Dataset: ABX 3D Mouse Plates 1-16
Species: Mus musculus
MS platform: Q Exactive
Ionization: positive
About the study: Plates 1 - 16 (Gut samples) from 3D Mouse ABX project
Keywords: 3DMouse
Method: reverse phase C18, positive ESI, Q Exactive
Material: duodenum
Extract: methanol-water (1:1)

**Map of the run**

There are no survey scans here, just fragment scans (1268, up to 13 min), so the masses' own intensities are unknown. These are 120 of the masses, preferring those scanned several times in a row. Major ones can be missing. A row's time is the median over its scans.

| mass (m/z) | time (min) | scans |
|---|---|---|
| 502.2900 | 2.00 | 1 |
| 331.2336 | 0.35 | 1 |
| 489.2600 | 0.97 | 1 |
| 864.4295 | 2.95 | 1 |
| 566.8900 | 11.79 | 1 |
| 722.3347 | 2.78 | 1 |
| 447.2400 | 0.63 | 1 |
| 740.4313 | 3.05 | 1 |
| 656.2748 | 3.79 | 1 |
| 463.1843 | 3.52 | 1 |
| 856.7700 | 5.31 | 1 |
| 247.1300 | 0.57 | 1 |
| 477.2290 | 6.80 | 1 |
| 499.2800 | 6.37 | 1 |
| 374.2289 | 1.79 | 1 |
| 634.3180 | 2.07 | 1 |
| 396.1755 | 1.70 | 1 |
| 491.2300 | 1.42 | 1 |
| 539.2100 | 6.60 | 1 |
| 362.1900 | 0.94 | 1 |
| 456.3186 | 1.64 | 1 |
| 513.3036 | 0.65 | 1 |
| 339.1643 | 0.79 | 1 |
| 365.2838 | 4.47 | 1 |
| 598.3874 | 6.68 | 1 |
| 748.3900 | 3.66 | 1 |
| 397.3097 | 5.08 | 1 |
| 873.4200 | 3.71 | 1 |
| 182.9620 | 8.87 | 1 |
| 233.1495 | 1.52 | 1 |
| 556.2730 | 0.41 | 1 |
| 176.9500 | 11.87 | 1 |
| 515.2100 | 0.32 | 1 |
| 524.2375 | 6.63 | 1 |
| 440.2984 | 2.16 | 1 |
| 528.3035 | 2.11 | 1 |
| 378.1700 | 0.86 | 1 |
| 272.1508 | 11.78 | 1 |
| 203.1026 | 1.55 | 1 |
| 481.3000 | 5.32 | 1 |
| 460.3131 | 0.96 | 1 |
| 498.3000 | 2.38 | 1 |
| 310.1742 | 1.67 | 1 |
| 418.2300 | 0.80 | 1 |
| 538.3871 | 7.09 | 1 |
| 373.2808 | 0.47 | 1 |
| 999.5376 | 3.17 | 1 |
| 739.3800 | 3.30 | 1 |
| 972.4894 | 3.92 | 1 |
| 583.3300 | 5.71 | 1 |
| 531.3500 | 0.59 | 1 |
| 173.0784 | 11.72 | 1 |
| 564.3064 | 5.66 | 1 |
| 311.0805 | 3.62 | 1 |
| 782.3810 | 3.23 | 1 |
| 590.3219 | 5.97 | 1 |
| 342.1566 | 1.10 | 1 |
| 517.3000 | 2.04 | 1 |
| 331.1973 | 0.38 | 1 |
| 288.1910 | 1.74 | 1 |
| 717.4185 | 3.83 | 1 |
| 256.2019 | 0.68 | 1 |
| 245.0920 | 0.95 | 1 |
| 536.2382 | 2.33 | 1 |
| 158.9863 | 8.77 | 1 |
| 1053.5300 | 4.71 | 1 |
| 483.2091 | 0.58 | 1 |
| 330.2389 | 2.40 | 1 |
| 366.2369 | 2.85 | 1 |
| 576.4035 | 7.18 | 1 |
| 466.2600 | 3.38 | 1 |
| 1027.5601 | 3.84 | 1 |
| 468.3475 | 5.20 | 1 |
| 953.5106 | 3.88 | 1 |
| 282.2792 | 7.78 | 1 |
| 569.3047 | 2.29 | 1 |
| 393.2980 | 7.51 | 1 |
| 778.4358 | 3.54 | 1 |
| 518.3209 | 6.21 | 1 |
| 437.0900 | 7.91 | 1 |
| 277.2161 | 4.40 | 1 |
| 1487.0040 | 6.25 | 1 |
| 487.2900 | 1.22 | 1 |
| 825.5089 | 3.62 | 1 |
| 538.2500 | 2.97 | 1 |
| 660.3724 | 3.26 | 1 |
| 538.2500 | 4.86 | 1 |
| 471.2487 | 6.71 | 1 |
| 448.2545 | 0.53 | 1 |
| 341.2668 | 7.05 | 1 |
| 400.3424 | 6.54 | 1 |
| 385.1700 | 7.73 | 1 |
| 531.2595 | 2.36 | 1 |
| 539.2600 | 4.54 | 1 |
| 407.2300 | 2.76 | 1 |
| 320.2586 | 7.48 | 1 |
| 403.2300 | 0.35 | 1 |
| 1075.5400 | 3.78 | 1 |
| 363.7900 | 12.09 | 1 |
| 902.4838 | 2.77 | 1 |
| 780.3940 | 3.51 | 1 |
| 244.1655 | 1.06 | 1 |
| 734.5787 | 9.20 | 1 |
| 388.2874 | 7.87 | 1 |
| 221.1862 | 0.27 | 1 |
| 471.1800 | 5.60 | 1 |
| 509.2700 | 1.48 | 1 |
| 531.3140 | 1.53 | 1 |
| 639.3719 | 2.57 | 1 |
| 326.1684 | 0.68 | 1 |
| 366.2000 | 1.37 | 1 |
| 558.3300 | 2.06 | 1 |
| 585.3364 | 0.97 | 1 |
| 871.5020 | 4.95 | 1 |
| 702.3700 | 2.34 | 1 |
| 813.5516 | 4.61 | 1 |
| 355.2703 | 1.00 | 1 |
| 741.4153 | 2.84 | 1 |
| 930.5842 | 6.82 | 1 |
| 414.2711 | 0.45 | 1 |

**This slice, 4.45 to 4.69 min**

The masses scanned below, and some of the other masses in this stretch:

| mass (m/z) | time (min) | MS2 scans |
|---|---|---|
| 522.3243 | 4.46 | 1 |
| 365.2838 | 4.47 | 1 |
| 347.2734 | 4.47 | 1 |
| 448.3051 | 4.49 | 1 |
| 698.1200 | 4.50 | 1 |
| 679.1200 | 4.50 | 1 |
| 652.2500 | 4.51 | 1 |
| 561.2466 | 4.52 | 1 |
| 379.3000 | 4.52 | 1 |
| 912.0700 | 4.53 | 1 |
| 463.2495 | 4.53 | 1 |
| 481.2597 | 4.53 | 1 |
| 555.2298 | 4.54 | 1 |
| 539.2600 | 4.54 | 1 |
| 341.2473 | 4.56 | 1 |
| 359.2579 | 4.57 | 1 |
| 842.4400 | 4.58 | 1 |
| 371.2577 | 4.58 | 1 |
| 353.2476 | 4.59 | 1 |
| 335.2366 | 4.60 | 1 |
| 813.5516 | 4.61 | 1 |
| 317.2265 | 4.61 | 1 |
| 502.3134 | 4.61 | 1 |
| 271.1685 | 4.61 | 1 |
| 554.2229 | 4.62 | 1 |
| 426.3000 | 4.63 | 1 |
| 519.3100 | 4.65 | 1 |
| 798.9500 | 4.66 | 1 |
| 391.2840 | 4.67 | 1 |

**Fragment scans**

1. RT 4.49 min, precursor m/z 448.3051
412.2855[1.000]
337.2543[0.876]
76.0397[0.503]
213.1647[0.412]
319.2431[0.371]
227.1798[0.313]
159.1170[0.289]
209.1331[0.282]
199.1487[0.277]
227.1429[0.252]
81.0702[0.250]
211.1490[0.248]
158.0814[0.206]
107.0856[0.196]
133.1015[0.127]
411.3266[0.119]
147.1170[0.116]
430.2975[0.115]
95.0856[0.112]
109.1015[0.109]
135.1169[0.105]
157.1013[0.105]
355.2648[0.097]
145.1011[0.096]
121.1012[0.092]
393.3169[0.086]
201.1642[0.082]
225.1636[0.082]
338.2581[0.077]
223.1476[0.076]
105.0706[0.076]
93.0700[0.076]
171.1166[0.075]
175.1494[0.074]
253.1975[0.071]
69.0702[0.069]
[M+H-H2O]+, C26H43NO6, CC(CCC(=O)NCC(=O)O)C1CCC2C3C(O)CC4CC(O)CCC4(C)C3CC(O)C12C, glycocholic acid [level 2].
Annotated peaks:
  76.0397: C2H6NO2+
  81.0702: C6H9+
  93.0700: C7H9+
  95.0856: C7H11+
  105.0706: C8H9+
  107.0856: C8H11+
  109.1015: C8H13+
  121.1012: C9H13+
  133.1015: C10H13+
  135.1169: C10H15+
  145.1011: C11H13+
  147.1170: C11H15+
  157.1013: C12H13+
  158.0814: C7H12NO3+ (piece *C(C)CCC(=O)NCC(=O)O)
  159.1170: C12H15+
  171.1166: C13H15+
  199.1487: C15H19+
  201.1642: C15H21+
  209.1331: C16H17+
  211.1490: C16H19+
  213.1647: C16H21+
  223.1476: C17H19+
  225.1636: C17H21+
  227.1429: C16H19O+
  227.1798: C17H23+
  319.2431: C24H31+
  337.2543: C24H33O+
  355.2648: C24H35O2+ (C2H7NO3 lost)
  412.2855: C26H38NO3+ (2 H2O lost)
  430.2975: C26H40NO4+ (H2O lost)

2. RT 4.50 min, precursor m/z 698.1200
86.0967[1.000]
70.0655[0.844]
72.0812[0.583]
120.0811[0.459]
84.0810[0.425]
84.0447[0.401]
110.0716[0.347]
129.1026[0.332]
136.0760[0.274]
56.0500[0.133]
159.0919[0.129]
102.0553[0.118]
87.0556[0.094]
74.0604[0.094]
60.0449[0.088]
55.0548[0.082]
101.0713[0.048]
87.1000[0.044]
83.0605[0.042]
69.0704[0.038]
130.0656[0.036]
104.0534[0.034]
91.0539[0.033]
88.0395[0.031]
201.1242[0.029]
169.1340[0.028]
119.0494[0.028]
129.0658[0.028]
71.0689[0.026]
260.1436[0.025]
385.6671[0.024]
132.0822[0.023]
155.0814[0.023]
By mass alone: 159.0919 C10H11N2+, 136.0760 C8H10NO+, 120.0811 C8H10N+, 110.0716 C5H8N3+, 102.0553 C4H8NO2+, 87.0556 C3H7N2O+, 86.0967 C5H12N+, 84.0810 C5H10N+, 84.0447 C4H6NO+, 74.0604 C3H8NO+, 72.0812 C4H10N+, 70.0655 C4H8N+, 60.0449 C2H6NO+, 56.0500 C3H6N+, 55.0548 C4H7+. Often a marker: 136.0760 (tyrosine immonium), 120.0811 (phenylalanine immonium), 110.0716 (histidine immonium); isomers are possible. No confident formula. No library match.

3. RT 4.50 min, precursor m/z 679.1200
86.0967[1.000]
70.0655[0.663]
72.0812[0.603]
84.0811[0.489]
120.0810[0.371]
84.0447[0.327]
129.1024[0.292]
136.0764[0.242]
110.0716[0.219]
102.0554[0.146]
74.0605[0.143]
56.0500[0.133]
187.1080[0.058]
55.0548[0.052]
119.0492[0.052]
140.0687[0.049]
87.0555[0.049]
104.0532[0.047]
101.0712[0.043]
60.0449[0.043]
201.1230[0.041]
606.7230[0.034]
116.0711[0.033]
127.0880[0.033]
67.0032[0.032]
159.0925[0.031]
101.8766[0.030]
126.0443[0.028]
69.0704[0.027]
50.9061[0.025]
By mass alone: 136.0764 C8H10NO+, 120.0810 C8H10N+, 110.0716 C5H8N3+, 102.0554 C4H8NO2+, 86.0967 C5H12N+, 84.0811 C5H10N+, 84.0447 C4H6NO+, 74.0605 C3H8NO+, 72.0812 C4H10N+, 70.0655 C4H8N+, 56.0500 C3H6N+, 55.0548 C4H7+. Often a marker: 136.0764 (tyrosine immonium), 120.0810 (phenylalanine immonium), 110.0716 (histidine immonium); isomers are possible. No confident formula. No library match.

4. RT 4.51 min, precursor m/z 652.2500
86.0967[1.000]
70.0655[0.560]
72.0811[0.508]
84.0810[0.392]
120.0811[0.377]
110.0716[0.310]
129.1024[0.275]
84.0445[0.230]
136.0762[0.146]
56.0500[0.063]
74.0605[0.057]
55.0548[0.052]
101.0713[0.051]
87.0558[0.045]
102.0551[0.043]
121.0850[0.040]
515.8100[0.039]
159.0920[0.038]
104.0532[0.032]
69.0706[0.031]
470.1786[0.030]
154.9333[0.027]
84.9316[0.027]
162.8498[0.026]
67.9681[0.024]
By mass alone: 136.0762 C8H10NO+, 120.0811 C8H10N+, 110.0716 C5H8N3+, 101.0713 C4H9N2O+, 86.0967 C5H12N+, 84.0810 C5H10N+, 84.0445 C4H6NO+, 74.0605 C3H8NO+, 72.0811 C4H10N+, 70.0655 C4H8N+, 56.0500 C3H6N+, 55.0548 C4H7+. Often a marker: 120.0811 (phenylalanine immonium), 110.0716 (histidine immonium), 86.0967 (leucine or isoleucine immonium); isomers are possible. Ranked ion formulas (unconfirmed): C33H38N3O11+, score 0.10. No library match.

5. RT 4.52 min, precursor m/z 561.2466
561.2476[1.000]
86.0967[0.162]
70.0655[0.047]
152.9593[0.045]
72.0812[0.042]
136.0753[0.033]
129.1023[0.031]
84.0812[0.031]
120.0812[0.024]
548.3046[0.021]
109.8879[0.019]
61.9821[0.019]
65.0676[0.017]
By mass alone: 120.0812 C8H10N+, 86.0967 C5H12N+, 84.0812 C5H10N+, 72.0812 C4H10N+, 70.0655 C4H8N+. Often a marker: 86.0967 (leucine or isoleucine immonium), 84.0812 (lysine or pipecolate immonium), 70.0655 (proline immonium); isomers are possible. No confident formula. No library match.

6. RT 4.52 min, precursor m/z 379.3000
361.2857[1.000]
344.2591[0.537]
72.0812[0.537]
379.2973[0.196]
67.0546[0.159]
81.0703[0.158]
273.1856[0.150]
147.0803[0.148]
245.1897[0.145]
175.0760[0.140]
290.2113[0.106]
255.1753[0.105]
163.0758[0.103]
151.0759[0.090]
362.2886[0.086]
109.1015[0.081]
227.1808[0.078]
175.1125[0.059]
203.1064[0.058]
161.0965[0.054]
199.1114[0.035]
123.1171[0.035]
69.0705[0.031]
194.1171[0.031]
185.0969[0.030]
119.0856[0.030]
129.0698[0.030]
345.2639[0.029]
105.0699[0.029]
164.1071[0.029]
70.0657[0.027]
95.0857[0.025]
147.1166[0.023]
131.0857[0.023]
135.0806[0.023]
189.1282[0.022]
By mass alone: 151.0759 C9H11O2+, 109.1015 C8H13+, 81.0703 C6H9+, 72.0812 C4H10N+, 67.0546 C5H7+. No confident formula. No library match.

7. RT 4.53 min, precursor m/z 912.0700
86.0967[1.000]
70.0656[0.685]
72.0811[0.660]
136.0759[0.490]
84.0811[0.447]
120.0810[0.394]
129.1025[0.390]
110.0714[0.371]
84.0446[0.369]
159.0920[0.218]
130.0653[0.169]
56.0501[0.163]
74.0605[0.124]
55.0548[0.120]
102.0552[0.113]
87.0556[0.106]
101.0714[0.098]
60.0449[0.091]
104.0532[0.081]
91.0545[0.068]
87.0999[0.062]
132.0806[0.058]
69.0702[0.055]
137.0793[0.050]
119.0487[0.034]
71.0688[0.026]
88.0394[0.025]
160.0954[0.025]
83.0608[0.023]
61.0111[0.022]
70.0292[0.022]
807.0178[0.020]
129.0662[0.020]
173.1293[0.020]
By mass alone: 159.0920 C10H11N2+, 136.0759 C8H10NO+, 132.0806 C9H10N+, 130.0653 C9H8N+, 120.0810 C8H10N+, 110.0714 C5H8N3+, 102.0552 C4H8NO2+, 101.0714 C4H9N2O+, 91.0545 C7H7+, 87.0556 C3H7N2O+, 86.0967 C5H12N+, 84.0811 C5H10N+, 84.0446 C4H6NO+, 74.0605 C3H8NO+, 72.0811 C4H10N+, 70.0656 C4H8N+, 69.0702 C5H9+, 60.0449 C2H6NO+, 56.0501 C3H6N+, 55.0548 C4H7+. Often a marker: 159.0920 (tryptophan immonium), 136.0759 (tyrosine immonium), 130.0653 (indole methylene); isomers are possible. No confident formula. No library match.

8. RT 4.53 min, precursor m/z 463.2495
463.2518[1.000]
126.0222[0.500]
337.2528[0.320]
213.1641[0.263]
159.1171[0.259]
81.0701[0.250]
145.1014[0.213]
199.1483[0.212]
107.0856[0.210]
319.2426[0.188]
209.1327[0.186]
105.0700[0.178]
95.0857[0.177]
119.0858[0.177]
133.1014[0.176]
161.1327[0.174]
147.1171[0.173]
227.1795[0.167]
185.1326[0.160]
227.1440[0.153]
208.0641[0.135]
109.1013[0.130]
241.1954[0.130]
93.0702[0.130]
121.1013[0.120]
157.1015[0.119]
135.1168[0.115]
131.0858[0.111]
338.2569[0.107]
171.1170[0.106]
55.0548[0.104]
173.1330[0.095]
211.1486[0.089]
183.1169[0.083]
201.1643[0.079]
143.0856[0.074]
By mass alone: 173.1330 C13H17+, 171.1170 C13H15+, 161.1327 C12H17+, 159.1171 C12H15+, 157.1015 C12H13+, 147.1171 C11H15+, 145.1014 C11H13+, 143.0856 C11H11+, 135.1168 C10H15+, 133.1014 C10H13+, 131.0858 C10H11+, 121.1013 C9H13+, 119.0858 C9H11+, 109.1013 C8H13+, 107.0856 C8H11+, 105.0700 C8H9+, 95.0857 C7H11+, 93.0702 C7H9+, 81.0701 C6H9+, 55.0548 C4H7+. No confident formula. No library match.

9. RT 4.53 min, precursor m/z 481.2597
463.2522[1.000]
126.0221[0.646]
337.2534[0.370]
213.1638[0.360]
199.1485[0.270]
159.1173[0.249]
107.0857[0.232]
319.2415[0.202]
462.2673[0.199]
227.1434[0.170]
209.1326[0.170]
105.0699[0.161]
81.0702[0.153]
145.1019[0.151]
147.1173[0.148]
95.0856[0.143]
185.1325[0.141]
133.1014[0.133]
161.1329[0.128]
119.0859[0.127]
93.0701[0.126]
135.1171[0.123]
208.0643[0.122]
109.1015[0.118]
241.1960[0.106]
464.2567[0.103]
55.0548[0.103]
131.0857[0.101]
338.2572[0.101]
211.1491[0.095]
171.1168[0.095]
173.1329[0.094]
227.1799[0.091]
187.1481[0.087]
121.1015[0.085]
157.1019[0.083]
By mass alone: 173.1329 C13H17+, 171.1168 C13H15+, 161.1329 C12H17+, 159.1173 C12H15+, 157.1019 C12H13+, 147.1173 C11H15+, 145.1019 C11H13+, 135.1171 C10H15+, 133.1014 C10H13+, 131.0857 C10H11+, 121.1015 C9H13+, 119.0859 C9H11+, 109.1015 C8H13+, 107.0857 C8H11+, 105.0699 C8H9+, 95.0856 C7H11+, 93.0701 C7H9+, 81.0702 C6H9+, 55.0548 C4H7+. Ranked ion formulas (unconfirmed): C29H38ClN2O2+, score 0.08. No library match.

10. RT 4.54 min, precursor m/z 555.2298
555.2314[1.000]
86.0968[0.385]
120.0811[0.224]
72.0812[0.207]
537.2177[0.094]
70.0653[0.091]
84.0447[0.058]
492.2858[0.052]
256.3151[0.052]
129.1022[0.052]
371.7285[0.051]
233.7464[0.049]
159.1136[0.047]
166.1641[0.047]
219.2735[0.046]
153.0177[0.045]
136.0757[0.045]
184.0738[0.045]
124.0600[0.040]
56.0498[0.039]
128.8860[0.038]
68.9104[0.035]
By mass alone: 136.0757 C8H10NO+, 120.0811 C8H10N+, 86.0968 C5H12N+, 84.0447 C4H6NO+, 72.0812 C4H10N+, 70.0653 C4H8N+, 56.0498 C3H6N+. Often a marker: 120.0811 (phenylalanine immonium), 84.0447 (glutamate or glutamine fragment), 70.0653 (proline immonium); isomers are possible. Ranked ion formulas (unconfirmed): C24H35N4O11+, score 0.31. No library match.

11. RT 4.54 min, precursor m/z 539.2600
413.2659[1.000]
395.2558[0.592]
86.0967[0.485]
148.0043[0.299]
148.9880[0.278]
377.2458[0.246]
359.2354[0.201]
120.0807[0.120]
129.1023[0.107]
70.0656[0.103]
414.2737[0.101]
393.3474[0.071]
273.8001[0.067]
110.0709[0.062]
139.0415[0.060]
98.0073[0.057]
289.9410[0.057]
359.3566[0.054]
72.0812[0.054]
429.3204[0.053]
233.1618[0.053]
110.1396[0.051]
By mass alone: 120.0807 C8H10N+, 110.0709 C5H8N3+, 86.0967 C5H12N+, 72.0812 C4H10N+, 70.0656 C4H8N+. Often a marker: 86.0967 (leucine or isoleucine immonium); isomers are possible. No confident formula. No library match.

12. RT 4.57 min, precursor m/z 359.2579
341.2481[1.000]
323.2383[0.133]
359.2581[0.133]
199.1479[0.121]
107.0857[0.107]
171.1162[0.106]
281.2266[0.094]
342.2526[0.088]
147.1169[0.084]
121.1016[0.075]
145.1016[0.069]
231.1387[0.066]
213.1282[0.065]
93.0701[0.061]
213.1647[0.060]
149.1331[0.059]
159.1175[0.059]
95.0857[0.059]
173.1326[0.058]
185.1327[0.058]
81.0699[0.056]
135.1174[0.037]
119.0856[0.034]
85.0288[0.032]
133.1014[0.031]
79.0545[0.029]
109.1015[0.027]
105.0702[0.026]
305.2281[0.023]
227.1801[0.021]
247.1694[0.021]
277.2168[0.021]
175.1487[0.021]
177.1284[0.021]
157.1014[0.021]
Composition C23H35O3+; not identified further. Confidence 1.00.
Annotated peaks:
  81.0699: C6H9+
  93.0701: C7H9+
  95.0857: C7H11+
  107.0857: C8H11+
  121.1016: C9H13+
  145.1016: C11H13+
  147.1169: C11H15+
  149.1331: C11H17+
  159.1175: C12H15+
  171.1162: C13H15+ (C10H20O3 lost)
  173.1326: C13H17+ (C10H18O3 lost)
  185.1327: C14H17+ (C9H18O3 lost)
  199.1479: C15H19+ (C8H16O3 lost)
  213.1282: C15H17O+ (C8H18O2 lost)
  213.1647: C16H21+ (C7H14O3 lost)
  231.1387: C15H19O2+ (C8H16O lost)
  281.2266: C21H29+ (C2H6O3 lost)
  323.2383: C23H31O+ (2 H2O lost)
  341.2481: C23H33O2+ (H2O lost)
  359.2581: precursor

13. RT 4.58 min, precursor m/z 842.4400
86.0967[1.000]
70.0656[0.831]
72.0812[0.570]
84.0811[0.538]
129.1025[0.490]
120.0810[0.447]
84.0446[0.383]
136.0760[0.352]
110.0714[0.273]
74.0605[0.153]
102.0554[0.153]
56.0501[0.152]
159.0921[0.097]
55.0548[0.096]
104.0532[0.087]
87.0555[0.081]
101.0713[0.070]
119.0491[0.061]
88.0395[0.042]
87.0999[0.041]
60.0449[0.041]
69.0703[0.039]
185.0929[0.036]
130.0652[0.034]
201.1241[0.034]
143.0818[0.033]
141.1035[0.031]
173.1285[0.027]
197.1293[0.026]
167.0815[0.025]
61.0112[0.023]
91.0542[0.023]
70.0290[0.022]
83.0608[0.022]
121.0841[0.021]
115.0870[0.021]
By mass alone: 159.0921 C10H11N2+, 136.0760 C8H10NO+, 120.0810 C8H10N+, 110.0714 C5H8N3+, 102.0554 C4H8NO2+, 101.0713 C4H9N2O+, 87.0555 C3H7N2O+, 86.0967 C5H12N+, 84.0811 C5H10N+, 84.0446 C4H6NO+, 74.0605 C3H8NO+, 72.0812 C4H10N+, 70.0656 C4H8N+, 56.0501 C3H6N+, 55.0548 C4H7+. Often a marker: 136.0760 (tyrosine immonium), 120.0810 (phenylalanine immonium), 110.0714 (histidine immonium); isomers are possible. No confident formula. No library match.

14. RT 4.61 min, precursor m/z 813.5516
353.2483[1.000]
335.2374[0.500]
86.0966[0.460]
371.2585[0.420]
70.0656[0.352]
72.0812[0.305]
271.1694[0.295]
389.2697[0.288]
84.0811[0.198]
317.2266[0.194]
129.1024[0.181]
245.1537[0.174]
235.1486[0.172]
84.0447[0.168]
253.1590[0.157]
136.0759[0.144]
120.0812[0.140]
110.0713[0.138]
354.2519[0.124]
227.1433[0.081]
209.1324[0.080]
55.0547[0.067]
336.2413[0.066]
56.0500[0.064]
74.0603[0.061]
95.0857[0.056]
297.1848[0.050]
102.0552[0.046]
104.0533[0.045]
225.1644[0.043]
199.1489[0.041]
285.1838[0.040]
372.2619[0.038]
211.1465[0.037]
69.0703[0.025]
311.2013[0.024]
By mass alone: 136.0759 C8H10NO+, 120.0812 C8H10N+, 110.0713 C5H8N3+, 95.0857 C7H11+, 86.0966 C5H12N+, 84.0811 C5H10N+, 84.0447 C4H6NO+, 74.0603 C3H8NO+, 72.0812 C4H10N+, 70.0656 C4H8N+, 56.0500 C3H6N+, 55.0547 C4H7+. Often a marker: 86.0966 (leucine or isoleucine immonium), 84.0811 (lysine or pipecolate immonium), 84.0447 (glutamate or glutamine fragment); isomers are possible. No confident formula. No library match.

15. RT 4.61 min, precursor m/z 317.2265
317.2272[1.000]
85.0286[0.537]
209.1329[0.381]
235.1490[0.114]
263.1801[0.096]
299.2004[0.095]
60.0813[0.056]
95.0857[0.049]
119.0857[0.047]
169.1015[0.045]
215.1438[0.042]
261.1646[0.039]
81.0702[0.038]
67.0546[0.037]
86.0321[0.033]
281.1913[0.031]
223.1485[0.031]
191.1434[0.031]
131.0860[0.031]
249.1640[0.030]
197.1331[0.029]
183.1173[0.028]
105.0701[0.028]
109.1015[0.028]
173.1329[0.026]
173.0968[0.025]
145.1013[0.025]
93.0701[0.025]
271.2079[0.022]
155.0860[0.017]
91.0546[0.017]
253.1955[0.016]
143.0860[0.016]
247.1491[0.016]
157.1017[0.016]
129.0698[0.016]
Tentative composition C24H29+. A better scan would help confirm this.

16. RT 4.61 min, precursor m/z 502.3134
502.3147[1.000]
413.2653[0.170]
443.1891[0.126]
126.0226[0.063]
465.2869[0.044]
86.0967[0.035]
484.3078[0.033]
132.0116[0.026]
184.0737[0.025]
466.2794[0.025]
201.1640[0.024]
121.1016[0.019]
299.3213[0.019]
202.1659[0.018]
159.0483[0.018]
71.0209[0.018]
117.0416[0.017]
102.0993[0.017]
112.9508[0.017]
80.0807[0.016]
Tentative composition C27H45NNaO6+.

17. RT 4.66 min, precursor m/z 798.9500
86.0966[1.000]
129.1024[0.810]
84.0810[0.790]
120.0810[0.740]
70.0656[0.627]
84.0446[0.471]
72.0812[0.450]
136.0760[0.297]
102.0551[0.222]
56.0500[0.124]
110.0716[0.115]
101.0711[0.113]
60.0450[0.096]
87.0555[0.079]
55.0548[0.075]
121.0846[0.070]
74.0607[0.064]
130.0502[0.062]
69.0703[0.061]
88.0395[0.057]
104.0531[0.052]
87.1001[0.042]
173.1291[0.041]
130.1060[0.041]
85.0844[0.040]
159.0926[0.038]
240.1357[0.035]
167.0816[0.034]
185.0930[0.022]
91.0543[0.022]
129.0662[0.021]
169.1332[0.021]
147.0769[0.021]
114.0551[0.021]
By mass alone: 136.0760 C8H10NO+, 130.0502 C5H8NO3+, 120.0810 C8H10N+, 110.0716 C5H8N3+, 102.0551 C4H8NO2+, 101.0711 C4H9N2O+, 88.0395 C3H6NO2+, 87.0555 C3H7N2O+, 86.0966 C5H12N+, 84.0810 C5H10N+, 84.0446 C4H6NO+, 74.0607 C3H8NO+, 72.0812 C4H10N+, 70.0656 C4H8N+, 69.0703 C5H9+, 60.0450 C2H6NO+, 56.0500 C3H6N+, 55.0548 C4H7+. Often a marker: 136.0760 (tyrosine immonium), 120.0810 (phenylalanine immonium), 86.0966 (leucine or isoleucine immonium); isomers are possible. No confident formula. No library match.

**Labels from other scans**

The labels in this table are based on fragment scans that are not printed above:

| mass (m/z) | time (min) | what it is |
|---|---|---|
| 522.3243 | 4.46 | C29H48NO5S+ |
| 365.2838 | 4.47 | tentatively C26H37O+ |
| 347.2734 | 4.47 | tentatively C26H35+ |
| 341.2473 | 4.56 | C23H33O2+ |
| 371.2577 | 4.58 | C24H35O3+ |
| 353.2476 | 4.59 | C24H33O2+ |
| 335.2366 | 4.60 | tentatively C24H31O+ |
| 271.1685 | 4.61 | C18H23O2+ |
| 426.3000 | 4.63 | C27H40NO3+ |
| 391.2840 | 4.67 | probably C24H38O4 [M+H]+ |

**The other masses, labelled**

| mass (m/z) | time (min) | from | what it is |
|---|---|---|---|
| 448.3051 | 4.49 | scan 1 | putatively glycocholic acid, C26H43NO6 [M+H-H2O]+ |
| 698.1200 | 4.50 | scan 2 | unassigned |
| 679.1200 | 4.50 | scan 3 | unassigned |
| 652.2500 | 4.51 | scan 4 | unassigned |
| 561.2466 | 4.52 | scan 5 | unassigned |
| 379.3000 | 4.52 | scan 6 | unassigned |
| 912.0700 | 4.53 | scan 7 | unassigned |
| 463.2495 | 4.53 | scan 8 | unassigned |
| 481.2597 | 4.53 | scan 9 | unassigned |
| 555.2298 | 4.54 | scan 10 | unassigned |
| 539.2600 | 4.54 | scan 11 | unassigned |
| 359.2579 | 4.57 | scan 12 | C23H35O3+ |
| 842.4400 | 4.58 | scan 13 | unassigned |
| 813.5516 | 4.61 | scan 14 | unassigned |
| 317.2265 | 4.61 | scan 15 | tentatively C24H29+ |
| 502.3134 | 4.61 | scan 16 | tentatively C27H45NNaO6+ |
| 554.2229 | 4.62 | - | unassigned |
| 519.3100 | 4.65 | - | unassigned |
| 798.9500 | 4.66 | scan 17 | unassigned |